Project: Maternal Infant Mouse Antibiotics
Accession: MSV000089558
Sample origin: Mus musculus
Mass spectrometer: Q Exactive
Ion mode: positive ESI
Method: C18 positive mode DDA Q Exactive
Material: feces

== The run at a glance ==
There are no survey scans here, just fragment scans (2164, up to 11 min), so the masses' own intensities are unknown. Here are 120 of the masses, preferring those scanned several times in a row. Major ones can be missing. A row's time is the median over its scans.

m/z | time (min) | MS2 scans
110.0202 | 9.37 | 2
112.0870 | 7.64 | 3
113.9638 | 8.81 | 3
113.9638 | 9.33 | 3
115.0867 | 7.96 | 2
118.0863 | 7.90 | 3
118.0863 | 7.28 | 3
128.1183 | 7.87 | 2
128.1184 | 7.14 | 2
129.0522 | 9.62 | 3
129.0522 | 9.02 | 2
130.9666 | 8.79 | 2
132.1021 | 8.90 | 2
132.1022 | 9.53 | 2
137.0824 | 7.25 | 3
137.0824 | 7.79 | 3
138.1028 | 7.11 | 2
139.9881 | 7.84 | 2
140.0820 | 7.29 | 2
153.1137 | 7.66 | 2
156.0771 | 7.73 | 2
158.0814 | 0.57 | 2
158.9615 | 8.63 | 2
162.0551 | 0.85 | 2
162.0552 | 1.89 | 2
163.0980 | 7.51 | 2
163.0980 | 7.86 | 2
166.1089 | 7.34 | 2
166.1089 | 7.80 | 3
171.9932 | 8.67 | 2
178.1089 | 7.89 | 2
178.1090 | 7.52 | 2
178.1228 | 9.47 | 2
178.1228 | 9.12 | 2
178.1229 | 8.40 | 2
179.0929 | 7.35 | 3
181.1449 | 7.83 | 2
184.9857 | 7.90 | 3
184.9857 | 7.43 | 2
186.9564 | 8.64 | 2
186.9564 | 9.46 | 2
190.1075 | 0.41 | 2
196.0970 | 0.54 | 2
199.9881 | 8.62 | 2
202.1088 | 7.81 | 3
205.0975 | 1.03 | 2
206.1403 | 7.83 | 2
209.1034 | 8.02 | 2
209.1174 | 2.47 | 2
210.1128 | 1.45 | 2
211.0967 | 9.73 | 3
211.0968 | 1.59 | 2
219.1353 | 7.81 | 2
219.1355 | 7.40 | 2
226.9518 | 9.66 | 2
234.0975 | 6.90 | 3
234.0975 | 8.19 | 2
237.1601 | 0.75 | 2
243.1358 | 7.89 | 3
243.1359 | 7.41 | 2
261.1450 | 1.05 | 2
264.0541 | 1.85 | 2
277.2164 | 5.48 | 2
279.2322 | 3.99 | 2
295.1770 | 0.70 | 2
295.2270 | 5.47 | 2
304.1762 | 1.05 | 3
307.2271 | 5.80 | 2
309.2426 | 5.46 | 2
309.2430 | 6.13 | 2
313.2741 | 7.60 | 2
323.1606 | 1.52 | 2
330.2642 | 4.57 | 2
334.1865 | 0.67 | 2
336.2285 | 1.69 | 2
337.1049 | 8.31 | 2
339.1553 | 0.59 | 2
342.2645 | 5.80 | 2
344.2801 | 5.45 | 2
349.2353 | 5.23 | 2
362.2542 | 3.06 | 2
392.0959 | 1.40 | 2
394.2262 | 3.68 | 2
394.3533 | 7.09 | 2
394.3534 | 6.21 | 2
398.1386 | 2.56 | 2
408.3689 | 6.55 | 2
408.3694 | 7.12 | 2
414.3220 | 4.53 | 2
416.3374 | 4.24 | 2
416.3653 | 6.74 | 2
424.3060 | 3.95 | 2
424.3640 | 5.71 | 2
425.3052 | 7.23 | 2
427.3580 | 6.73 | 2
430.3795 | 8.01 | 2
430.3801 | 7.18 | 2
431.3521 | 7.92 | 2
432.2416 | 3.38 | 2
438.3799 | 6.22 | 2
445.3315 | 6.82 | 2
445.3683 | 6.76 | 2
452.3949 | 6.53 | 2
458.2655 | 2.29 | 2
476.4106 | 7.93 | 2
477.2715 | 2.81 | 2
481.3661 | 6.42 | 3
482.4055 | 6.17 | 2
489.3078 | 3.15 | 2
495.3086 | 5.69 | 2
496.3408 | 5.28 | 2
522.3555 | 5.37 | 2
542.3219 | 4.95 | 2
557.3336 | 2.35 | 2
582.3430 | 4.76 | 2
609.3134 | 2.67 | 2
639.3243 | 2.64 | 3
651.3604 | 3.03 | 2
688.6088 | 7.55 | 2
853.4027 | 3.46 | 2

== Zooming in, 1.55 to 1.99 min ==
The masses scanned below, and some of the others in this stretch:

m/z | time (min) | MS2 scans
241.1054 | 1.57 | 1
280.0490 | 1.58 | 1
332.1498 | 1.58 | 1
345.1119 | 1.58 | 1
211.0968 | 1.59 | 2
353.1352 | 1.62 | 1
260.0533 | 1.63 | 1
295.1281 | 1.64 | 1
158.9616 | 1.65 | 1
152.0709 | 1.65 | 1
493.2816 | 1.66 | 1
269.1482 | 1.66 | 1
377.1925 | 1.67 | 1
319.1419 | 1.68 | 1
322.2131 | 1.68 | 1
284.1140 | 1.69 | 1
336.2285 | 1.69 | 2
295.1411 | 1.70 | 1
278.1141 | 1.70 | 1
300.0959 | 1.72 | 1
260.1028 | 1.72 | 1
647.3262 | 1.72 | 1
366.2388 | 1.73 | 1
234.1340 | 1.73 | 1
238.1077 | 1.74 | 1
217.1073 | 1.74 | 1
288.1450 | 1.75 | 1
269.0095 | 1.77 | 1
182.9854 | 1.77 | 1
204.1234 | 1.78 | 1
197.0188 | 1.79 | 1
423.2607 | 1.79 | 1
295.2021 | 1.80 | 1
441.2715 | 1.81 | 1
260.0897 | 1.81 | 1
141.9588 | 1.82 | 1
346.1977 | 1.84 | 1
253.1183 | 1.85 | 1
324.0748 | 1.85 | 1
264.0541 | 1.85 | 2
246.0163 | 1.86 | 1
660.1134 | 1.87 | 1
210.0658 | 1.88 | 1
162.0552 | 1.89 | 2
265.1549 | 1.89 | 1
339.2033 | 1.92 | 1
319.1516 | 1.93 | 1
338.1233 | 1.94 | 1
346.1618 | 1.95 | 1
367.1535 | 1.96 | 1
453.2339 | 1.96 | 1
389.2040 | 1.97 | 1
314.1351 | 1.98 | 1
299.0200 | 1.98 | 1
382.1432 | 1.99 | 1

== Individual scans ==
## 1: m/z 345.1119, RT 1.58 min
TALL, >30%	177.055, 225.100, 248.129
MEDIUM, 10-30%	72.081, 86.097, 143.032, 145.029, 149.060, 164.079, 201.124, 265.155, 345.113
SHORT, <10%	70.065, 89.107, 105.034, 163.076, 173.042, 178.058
C14H21N2O6S+; most likely C14H20N2O6S as [M+H]+. No structure assigned.
Peaks: 70.065 = C4H8N+ | 72.081 = C4H10N+ | 86.097 = C5H12N+ | 89.107 = C4H13N2+ | 105.034 = C7H5O+ | 145.029 = C9H5O2+ | 149.060 = C9H9O2+ | 163.076 = C10H11O2+ | 173.042 = C11H9S+ | 177.055 = C10H9O3+ | 201.124 = C9H17N2O3+ | 225.100 = C11H15NO4+• | 248.129 = C14H18NO3+ loss of H3NO3S | 265.155 = C14H21N2O3+ loss of SO3 | 345.113 = C14H21N2O6S+ precursor
Possible structures for C14H20N2O6S [M+H]+ (probability): COc1cc(C=CC(O)=NCCCCN)ccc1OS(=O)(=O)O (45%) | other (55%)

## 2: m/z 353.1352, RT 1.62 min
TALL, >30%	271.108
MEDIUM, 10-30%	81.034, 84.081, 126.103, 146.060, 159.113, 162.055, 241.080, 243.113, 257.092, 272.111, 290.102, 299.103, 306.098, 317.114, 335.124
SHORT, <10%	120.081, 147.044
Ion formula probably C16H21N2O7+. Another ion of the same compound would help confirm this.
Peaks: 81.034 = C5H5O+ | 84.081 = C5H10N+ | 120.081 = C8H10N+ | 146.060 = C9H8NO+ | 147.044 = C9H7O2+ | 159.113 = C7H15N2O2+ | 162.055 = C9H8NO2+ | 243.113 = C14H15N2O2+ | 257.092 = C14H13N2O3+ | 271.108 = C15H15N2O3+ | 290.102 = C15H16NO5+ loss of CH5NO2 | 299.103 = C16H15N2O4+ loss of 3 H2O | 306.098 = C15H16NO6+ loss of CH5NO | 317.114 = C16H17N2O5+ loss of 2 H2O | 335.124 = C16H19N2O6+ loss of H2O

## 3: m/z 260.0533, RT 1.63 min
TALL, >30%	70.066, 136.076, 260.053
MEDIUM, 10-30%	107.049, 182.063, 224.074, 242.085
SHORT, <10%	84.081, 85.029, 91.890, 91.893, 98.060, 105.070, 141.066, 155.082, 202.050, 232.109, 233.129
C11H11NNaO5+; most likely C11H11NO5 as [M+Na]+. No structure assigned. Another ion of the same compound would help confirm this.
Peaks: 70.066 = C4H8N+ | 85.029 = C4H5O2+ | 98.060 = C5H8NO+ | 105.070 = C8H9+ | 107.049 = C7H7O+ | 136.076 = C8H10NO+ | 202.050 = C11H8NO3+ | 260.053 = C11H11NNaO5+ precursor

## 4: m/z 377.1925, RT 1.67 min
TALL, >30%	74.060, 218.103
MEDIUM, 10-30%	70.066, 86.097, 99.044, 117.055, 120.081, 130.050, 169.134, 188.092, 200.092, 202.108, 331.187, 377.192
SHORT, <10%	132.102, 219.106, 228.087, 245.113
C16H29N2O8+; most likely C16H28N2O8 as [M+H]+. No structure assigned.
Peaks: 70.066 = C4H8N+ | 74.060 = C3H8NO+ | 86.097 = C5H12N+ | 99.044 = C5H7O2+ | 117.055 = C5H9O3+ | 120.081 = C8H10N+ | 130.050 = C5H8NO3+ | 132.102 = C6H14NO2+ | 169.134 = C9H17N2O+ | 188.092 = C8H14NO4+ | 200.092 = C9H14NO4+ | 202.108 = C9H16NO4+ | 218.103 = C9H16NO5+ | 228.087 = C10H14NO5+ | 245.113 = C10H17N2O5+ | 331.187 = C15H27N2O6+ loss of CH2O2 | 377.192 = C16H29N2O8+ precursor

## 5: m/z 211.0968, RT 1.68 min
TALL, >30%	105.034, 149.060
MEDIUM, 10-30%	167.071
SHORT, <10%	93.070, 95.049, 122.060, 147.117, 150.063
C11H15O4+; most likely C11H14O4 as [M+H]+. No structure assigned.
Peaks: 93.070 = C7H9+ | 95.049 = C6H7O+ | 105.034 = C7H5O+ | 149.060 = C9H9O2+ loss of C2H6O2 | 167.071 = C9H11O3+ loss of C2H4O
Possible structures for C11H14O4 [M+H]+ (probability): 2-(2-Hydroxyethoxy)ethyl benzoate, O=C(OCCOCCO)c1ccccc1 (55%) | other (45%)

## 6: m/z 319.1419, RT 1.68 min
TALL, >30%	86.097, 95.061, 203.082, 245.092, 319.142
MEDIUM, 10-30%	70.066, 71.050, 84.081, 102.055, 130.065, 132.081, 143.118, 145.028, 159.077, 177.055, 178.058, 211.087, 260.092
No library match. Formula: undetermined. Small ions: 159.077 C6H11N2O3+, 143.118 C7H15N2O+, 132.081 C9H10N+, 130.065 C9H8N+, 102.055 C4H8NO2+, 95.061 C5H7N2+, 86.097 C5H12N+, 84.081 C5H10N+, 71.050 C4H7O+, 70.066 C4H8N+. Often a marker: 130.065 (indole methylene), 86.097 (leucine or isoleucine immonium), 84.081 (lysine or pipecolate immonium); isomers are possible.

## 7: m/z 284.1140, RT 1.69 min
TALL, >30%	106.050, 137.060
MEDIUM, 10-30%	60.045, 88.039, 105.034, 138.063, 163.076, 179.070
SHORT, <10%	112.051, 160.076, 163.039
C13H18NO6+; most likely C13H17NO6 as [M+H]+. No structure assigned. Class: Carboxylic acids and derivatives.
Peaks: 60.045 = C2H6NO+ | 88.039 = C3H6NO2+ | 105.034 = C7H5O+ | 106.050 = C3H8NO3+ | 137.060 = C8H9O2+ | 160.076 = C10H10NO+ | 163.039 = C9H7O3+ | 163.076 = C10H11O2+ | 179.070 = C10H11O3+
Possible structures for C13H17NO6 [M+H]+ (probability): COc1cc(CCC(=O)NC(CO)C(=O)O)ccc1O (44%) | other (56%)

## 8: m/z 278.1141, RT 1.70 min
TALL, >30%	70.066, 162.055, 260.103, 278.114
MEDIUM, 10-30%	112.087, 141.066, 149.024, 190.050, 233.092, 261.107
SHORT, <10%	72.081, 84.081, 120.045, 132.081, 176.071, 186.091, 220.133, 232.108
The ion is C13H16N3O4+.
Peaks: 70.066 = C4H8N+ | 72.081 = C4H10N+ | 84.081 = C5H10N+ | 112.087 = C5H10N3+ | 120.045 = C7H6NO+ | 132.081 = C9H10N+ | 141.066 = C6H9N2O2+ | 149.024 = C8H5O3+ | 162.055 = C9H8NO2+ | 176.071 = C10H10NO2+ | 186.091 = C12H12NO+ loss of CH4N2O3 | 190.050 = C10H8NO3+ loss of C3H8N2O | 232.108 = C12H14N3O2+ loss of CH2O2 | 233.092 = C12H13N2O3+ loss of CH3NO | 260.103 = C13H14N3O3+ loss of H2O | 278.114 = C13H16N3O4+ precursor

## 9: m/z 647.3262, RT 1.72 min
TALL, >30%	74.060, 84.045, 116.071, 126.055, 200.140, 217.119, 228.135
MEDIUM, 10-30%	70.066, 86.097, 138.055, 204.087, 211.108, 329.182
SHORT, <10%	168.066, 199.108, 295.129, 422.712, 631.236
C27H47N6O12+; most likely C27H46N6O12 as [M+H]+. No structure assigned. Class: Carboxylic acids and derivatives.
Peaks: 70.066 = C4H8N+ | 74.060 = C3H8NO+ | 84.045 = C4H6NO+ | 86.097 = C5H12N+ | 116.071 = C5H10NO2+ | 126.055 = C6H8NO2+ | 138.055 = C7H8NO2+ | 168.066 = C8H10NO3+ | 199.108 = C9H15N2O3+ | 200.140 = C9H18N3O2+ | 204.087 = C8H14NO5+ | 211.108 = C10H15N2O3+ | 217.119 = C9H17N2O4+ | 228.135 = C10H18N3O3+ | 295.129 = C14H19N2O5+ | 329.182 = C14H25N4O5+
Possible structures for C27H46N6O12 [M+H]+ (probability): CC(=O)NC1C(NC(=O)CC(N)C(=O)NC(CC(C)C)C(=O)NC(C(=O)N2CCCC2C(=O)O)C(C)O)OC(CO)C(O)C1O (in silico) (9%) | CC(=O)NC1C(OC(C)C(NC(=O)C(CC(C)C)NC(=O)C(N)CC(N)=O)C(=O)N2CCCC2C(=O)O)OC(CO)C(O)C1O (in silico) (3%) | other (88%)

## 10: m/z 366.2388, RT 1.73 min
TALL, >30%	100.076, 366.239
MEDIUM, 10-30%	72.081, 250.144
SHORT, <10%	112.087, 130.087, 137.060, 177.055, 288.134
C19H32N3O4+; most likely C19H31N3O4 as [M+H]+. No structure assigned. Class: Phenols.
Peaks: 72.081 = C4H10N+ | 100.076 = C5H10NO+ | 112.087 = C5H10N3+ | 130.087 = C6H12NO2+ | 137.060 = C8H9O2+ | 177.055 = C10H9O3+ | 250.144 = C14H20NO3+ | 366.239 = C19H32N3O4+ precursor
Possible structures for C19H31N3O4 [M+H]+ (probability): COc1cc(CCC(=O)NCCCCNCCCNC(C)=O)ccc1O (in silico) (19%) | other (81%)

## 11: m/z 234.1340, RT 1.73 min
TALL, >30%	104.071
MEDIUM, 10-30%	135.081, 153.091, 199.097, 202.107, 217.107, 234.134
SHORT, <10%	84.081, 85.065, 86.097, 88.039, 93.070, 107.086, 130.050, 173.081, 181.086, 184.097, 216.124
C10H20NO5+; most likely C10H19NO5 as [M+H]+. No structure assigned. Class: Carboxylic acids and derivatives.
Peaks: 84.081 = C5H10N+ | 85.065 = C5H9O+ | 86.097 = C5H12N+ | 88.039 = C3H6NO2+ | 93.070 = C7H9+ | 104.071 = C4H10NO2+ | 107.086 = C8H11+ | 130.050 = C5H8NO3+ | 135.081 = C9H11O+ | 153.091 = C9H13O2+ | 173.081 = C8H13O4+ loss of C2H7NO | 181.086 = C10H13O3+ loss of 2 H2O + NH3 | 184.097 = C9H14NO3+ | 199.097 = C10H15O4+ loss of H2O + NH3 | 202.107 = C9H16NO4+ loss of CH4O | 216.124 = C10H18NO4+ loss of H2O | 217.107 = C10H17O5+ loss of NH3 | 234.134 = C10H20NO5+ precursor
Possible structures for C10H19NO5 [M+H]+ (probability): Methyl pantothenate, COC(=O)CCNC(=O)C(O)C(C)(C)CO (49%) | other (51%)

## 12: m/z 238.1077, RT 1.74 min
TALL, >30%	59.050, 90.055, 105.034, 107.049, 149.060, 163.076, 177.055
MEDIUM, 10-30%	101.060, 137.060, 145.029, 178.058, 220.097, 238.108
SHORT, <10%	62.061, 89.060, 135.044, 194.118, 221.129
The ion is C12H16NO4+.
Peaks: 59.050 = C3H7O+ | 62.061 = C2H8NO+ | 89.060 = C4H9O2+ | 90.055 = C3H8NO2+ | 101.060 = C5H9O2+ | 105.034 = C7H5O+ | 107.049 = C7H7O+ | 135.044 = C8H7O2+ | 137.060 = C8H9O2+ | 145.029 = C9H5O2+ | 149.060 = C9H9O2+ loss of C3H7NO2 | 163.076 = C10H11O2+ loss of C2H5NO2 | 177.055 = C10H9O3+ loss of C2H7NO | 194.118 = C11H16NO2+ loss of CO2 | 220.097 = C12H14NO3+ loss of H2O | 238.108 = C12H16NO4+ precursor

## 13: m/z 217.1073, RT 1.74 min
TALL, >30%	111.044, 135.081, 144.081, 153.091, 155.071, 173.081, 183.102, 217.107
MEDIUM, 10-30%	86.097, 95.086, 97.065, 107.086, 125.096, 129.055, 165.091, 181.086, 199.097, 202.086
Comes out with scan 11, and together they fit one molecule, C10H19NO5, as [M+H]+ there and [M+H-NH3]+ here. The ion is then C10H17O5+.
Peaks: 95.086 = C7H11+ | 97.065 = C6H9O+ | 107.086 = C8H11+ | 111.044 = C6H7O2+ | 125.096 = C8H13O+ loss of C2H4O4 | 129.055 = C6H9O3+ loss of C4H8O2 | 135.081 = C9H11O+ | 153.091 = C9H13O2+ loss of CH2O2 + H2O | 155.071 = C8H11O3+ loss of C2H6O2 | 173.081 = C8H13O4+ loss of C2H4O | 181.086 = C10H13O3+ loss of 2 H2O | 199.097 = C10H15O4+ loss of H2O | 217.107 = C10H17O5+ precursor

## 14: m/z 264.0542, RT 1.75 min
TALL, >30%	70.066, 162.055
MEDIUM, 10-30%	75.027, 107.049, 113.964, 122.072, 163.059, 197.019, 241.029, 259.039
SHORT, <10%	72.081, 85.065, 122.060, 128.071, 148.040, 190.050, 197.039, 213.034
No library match. Formula: undetermined. Small ions: 128.071 C6H10NO2+, 122.072 C6H8N3+, 122.060 C7H8NO+, 107.049 C7H7O+, 85.065 C5H9O+, 72.081 C4H10N+, 70.066 C4H8N+. Often a marker: 70.066 (proline immonium); isomers are possible.

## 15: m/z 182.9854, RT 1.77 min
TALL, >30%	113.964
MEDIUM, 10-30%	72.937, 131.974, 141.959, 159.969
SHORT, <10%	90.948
Reads as inorganic or metal-containing ion.

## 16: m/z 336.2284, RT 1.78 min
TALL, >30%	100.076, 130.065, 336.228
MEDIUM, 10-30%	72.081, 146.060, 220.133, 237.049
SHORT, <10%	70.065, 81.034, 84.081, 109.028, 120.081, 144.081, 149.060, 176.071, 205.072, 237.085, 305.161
Ion formula probably C18H30N3O3+.
Peaks: 70.065 = C4H8N+ | 72.081 = C4H10N+ | 81.034 = C5H5O+ | 84.081 = C5H10N+ | 100.076 = C5H10NO+ | 109.028 = C6H5O2+ | 120.081 = C8H10N+ | 130.065 = C9H8N+ | 144.081 = C10H10N+ | 146.060 = C9H8NO+ | 149.060 = C9H9O2+ | 176.071 = C10H10NO2+ | 220.133 = C13H18NO2+ | 336.228 = C18H30N3O3+ precursor

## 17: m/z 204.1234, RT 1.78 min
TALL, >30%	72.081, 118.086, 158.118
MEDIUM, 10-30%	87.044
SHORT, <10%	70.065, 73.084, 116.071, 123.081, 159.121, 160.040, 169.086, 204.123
The ion is C9H18NO4+. Class: Carboxylic acids and derivatives.
Peaks: 70.065 = C4H8N+ | 72.081 = C4H10N+ | 87.044 = C4H7O2+ | 116.071 = C5H10NO2+ loss of C4H8O2 | 118.086 = C5H12NO2+ loss of C4H6O2 | 123.081 = C8H11O+ | 158.118 = C8H16NO2+ loss of CH2O2 | 169.086 = C9H13O3+ loss of H2O + NH3 | 204.123 = C9H18NO4+ precursor

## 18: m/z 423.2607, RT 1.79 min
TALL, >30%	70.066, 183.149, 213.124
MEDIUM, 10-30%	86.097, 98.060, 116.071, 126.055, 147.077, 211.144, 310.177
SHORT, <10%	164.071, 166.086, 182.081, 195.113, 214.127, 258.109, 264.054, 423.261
C21H35N4O5+; most likely C21H34N4O5 as [M+H]+. No structure assigned.
Peaks: 70.066 = C4H8N+ | 86.097 = C5H12N+ | 98.060 = C5H8NO+ | 116.071 = C5H10NO2+ | 126.055 = C6H8NO2+ | 147.077 = C5H11N2O3+ | 164.071 = C9H10NO2+ | 166.086 = C9H12NO2+ | 182.081 = C9H12NO3+ | 183.149 = C10H19N2O+ | 195.113 = C10H15N2O2+ | 211.144 = C11H19N2O2+ | 213.124 = C10H17N2O3+ | 258.109 = C10H16N3O5+ | 310.177 = C15H24N3O4+ | 423.261 = C21H35N4O5+ precursor
Possible structures for C21H34N4O5 [M+H]+ (probability): CC(C)CC(N)C(=O)N1CCCC1C(=O)N1CCCC1C(=O)N1CCCC1C(=O)O (in silico) (12%) | CCC(C)C(N)C(=O)N1CCCC1C(=O)N1CCCC1C(=O)N1CCCC1C(=O)O (in silico) (9%) | other (79%)

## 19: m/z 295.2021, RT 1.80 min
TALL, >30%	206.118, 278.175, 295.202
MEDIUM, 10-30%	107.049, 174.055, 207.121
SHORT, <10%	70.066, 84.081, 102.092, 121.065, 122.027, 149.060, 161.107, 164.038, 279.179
The ion is C16H27N2O3+.
Peaks: 70.066 = C4H8N+ | 84.081 = C5H10N+ | 102.092 = C5H12NO+ | 107.049 = C7H7O+ | 121.065 = C8H9O+ | 149.060 = C9H9O2+ | 161.107 = C10H13N2+ | 206.118 = C12H16NO2+ loss of C4H11NO | 278.175 = C16H24NO3+ loss of NH3 | 295.202 = C16H27N2O3+ precursor

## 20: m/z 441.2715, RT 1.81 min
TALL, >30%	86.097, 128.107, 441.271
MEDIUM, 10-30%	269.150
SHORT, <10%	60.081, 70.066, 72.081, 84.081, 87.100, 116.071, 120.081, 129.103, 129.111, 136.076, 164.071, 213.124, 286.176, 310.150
The ion is C21H37N4O6+. Another ion of the same compound would help confirm this.
Peaks: 60.081 = C3H10N+ | 70.066 = C4H8N+ | 72.081 = C4H10N+ | 84.081 = C5H10N+ | 86.097 = C5H12N+ | 116.071 = C5H10NO2+ | 120.081 = C8H10N+ | 128.107 = C7H14NO+ | 129.103 = C6H13N2O+ | 136.076 = C8H10NO+ | 164.071 = C9H10NO2+ | 213.124 = C10H17N2O3+ | 269.150 = C13H21N2O4+ | 286.176 = C13H24N3O4+ | 441.271 = C21H37N4O6+ precursor

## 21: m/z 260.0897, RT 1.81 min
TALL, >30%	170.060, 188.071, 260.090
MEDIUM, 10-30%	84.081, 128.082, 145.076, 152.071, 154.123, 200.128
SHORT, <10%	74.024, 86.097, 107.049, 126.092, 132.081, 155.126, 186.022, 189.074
C12H15NNaO4+; most likely C12H15NO4 as [M+Na]+. No structure assigned. Another ion of the same compound would help confirm this.
Peaks: 74.024 = C2H4NO2+ | 84.081 = C5H10N+ | 86.097 = C5H12N+ | 107.049 = C7H7O+ | 126.092 = C7H12NO+ | 132.081 = C9H10N+ | 152.071 = C8H10NO2+ | 170.060 = C11H8NO+ | 188.071 = C11H10NO2+ | 260.090 = C12H15NNaO4+ precursor

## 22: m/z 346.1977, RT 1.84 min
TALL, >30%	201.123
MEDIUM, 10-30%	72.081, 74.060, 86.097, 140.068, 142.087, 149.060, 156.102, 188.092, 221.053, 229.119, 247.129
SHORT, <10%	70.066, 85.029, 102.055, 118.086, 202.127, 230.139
C15H28N3O6+; most likely C15H27N3O6 as [M+H]+. No structure assigned.
Peaks: 70.066 = C4H8N+ | 72.081 = C4H10N+ | 74.060 = C3H8NO+ | 85.029 = C4H5O2+ | 86.097 = C5H12N+ | 102.055 = C4H8NO2+ | 118.086 = C5H12NO2+ | 142.087 = C7H12NO2+ | 149.060 = C9H9O2+ | 156.102 = C8H14NO2+ | 188.092 = C8H14NO4+ | 201.123 = C9H17N2O3+ | 229.119 = C10H17N2O4+ | 230.139 = C11H20NO4+ | 247.129 = C10H19N2O5+ loss of C5H9NO
Possible structures for C15H27N3O6 [M+H]+ (probability): Asp-Ile-Val, CCC(C)C(NC(=O)C(N)CC(=O)O)C(=O)NC(C(=O)O)C(C)C (18%) | Asp-Leu-Val, CC(C)CC(NC(=O)C(N)CC(=O)O)C(=O)NC(C(=O)O)C(C)C (11%) | Leu-Asp-Val, CC(C)CC(N)C(=O)NC(CC(=O)O)C(=O)NC(C(=O)O)C(C)C (6%) | Val-Glu-Val, CC(C)C(N)C(=O)NC(CCC(=O)O)C(=O)NC(C(=O)O)C(C)C (4%) | other (61%)

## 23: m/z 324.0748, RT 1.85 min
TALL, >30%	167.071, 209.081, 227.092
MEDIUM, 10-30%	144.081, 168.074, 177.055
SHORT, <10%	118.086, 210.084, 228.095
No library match. Formula: undetermined. Small ions: 167.071 C9H11O3+, 144.081 C10H10N+, 118.086 C5H12NO2+.

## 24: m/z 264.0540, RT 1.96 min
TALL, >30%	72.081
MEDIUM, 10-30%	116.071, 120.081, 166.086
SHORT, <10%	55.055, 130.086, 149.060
Ion formula probably C9H14NO6S+. Another ion of the same compound would help confirm this.
Peaks: 55.055 = C4H7+ | 166.086 = C9H12NO2+ loss of H2O4S

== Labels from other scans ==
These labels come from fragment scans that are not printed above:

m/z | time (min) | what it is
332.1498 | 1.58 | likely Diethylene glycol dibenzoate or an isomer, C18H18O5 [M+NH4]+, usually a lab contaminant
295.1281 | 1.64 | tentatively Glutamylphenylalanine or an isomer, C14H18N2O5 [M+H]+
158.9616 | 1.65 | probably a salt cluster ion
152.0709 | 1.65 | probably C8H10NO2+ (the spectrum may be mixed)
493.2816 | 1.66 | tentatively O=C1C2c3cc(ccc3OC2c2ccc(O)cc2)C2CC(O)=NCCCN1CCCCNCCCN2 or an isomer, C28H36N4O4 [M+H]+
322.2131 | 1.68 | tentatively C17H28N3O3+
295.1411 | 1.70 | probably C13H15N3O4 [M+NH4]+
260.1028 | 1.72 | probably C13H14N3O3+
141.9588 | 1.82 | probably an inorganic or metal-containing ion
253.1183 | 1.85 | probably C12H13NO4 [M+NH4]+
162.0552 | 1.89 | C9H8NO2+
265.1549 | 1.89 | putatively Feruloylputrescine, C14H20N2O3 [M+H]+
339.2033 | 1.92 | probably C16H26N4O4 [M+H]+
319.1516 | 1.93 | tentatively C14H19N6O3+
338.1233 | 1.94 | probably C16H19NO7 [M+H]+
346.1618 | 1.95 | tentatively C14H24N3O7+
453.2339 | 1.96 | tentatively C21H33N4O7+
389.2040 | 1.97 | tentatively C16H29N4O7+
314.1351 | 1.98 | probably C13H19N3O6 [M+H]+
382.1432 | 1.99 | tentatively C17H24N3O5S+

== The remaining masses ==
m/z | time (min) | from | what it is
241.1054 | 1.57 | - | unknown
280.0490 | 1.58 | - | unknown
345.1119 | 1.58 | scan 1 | probably C14H20N2O6S [M+H]+
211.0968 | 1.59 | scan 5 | probably C11H14O4 [M+H]+
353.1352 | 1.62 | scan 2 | tentatively C16H21N2O7+
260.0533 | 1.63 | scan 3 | probably C11H11NO5 [M+Na]+
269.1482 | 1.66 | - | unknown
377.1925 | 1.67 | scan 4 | probably C16H28N2O8 [M+H]+
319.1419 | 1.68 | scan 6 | unknown
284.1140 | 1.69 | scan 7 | probably C13H17NO6 [M+H]+
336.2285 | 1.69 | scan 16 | tentatively C18H30N3O3+
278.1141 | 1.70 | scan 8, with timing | probably [M+H]+ of the molecule that gives 295.1411 (C13H15N3O4)
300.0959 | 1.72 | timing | probably [M+Na]+ of the molecule that gives 295.1411 (C13H15N3O4)
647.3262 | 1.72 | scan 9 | probably C27H46N6O12 [M+H]+
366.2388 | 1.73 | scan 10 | probably C19H31N3O4 [M+H]+
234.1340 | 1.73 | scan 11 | probably C10H19NO5 [M+H]+
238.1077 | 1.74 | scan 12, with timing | probably [M+H]+ of the molecule that gives 260.0897 (C12H15NO4)
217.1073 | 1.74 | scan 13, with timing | probably [M+H-NH3]+ of the molecule that gives 234.1340 (C10H19NO5)
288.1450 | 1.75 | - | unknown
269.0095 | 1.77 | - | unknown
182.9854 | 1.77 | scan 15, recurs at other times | probably an inorganic or metal-containing ion (perhaps background, or a peak's tail)
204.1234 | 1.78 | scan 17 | C9H18NO4+
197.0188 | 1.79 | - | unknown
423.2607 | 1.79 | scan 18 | probably C21H34N4O5 [M+H]+
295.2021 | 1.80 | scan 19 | C16H27N2O3+
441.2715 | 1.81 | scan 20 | probably C21H37N4O6+
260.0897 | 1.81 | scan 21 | probably C12H15NO4 [M+Na]+
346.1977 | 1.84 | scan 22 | probably C15H27N3O6 [M+H]+
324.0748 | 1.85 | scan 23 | unknown
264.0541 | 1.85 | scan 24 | tentatively C9H14NO6S+
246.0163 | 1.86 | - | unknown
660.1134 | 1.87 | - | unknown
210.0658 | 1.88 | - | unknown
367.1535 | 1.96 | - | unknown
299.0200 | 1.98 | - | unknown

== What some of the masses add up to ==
- At 1.70 min, 3 masses probably come from one molecule, C13H15N3O4: 295.1411 [M+NH4]+, 278.1141 [M+H]+ and 300.0959 [M+Na]+.
- At 1.73 min, 2 masses probably come from one molecule, C10H19NO5: 234.1340 [M+H]+ and 217.1073 [M+H-NH3]+.
- At 1.81 min, 2 masses probably come from one molecule, C12H15NO4: 260.0897 [M+Na]+ and 238.1077 [M+H]+.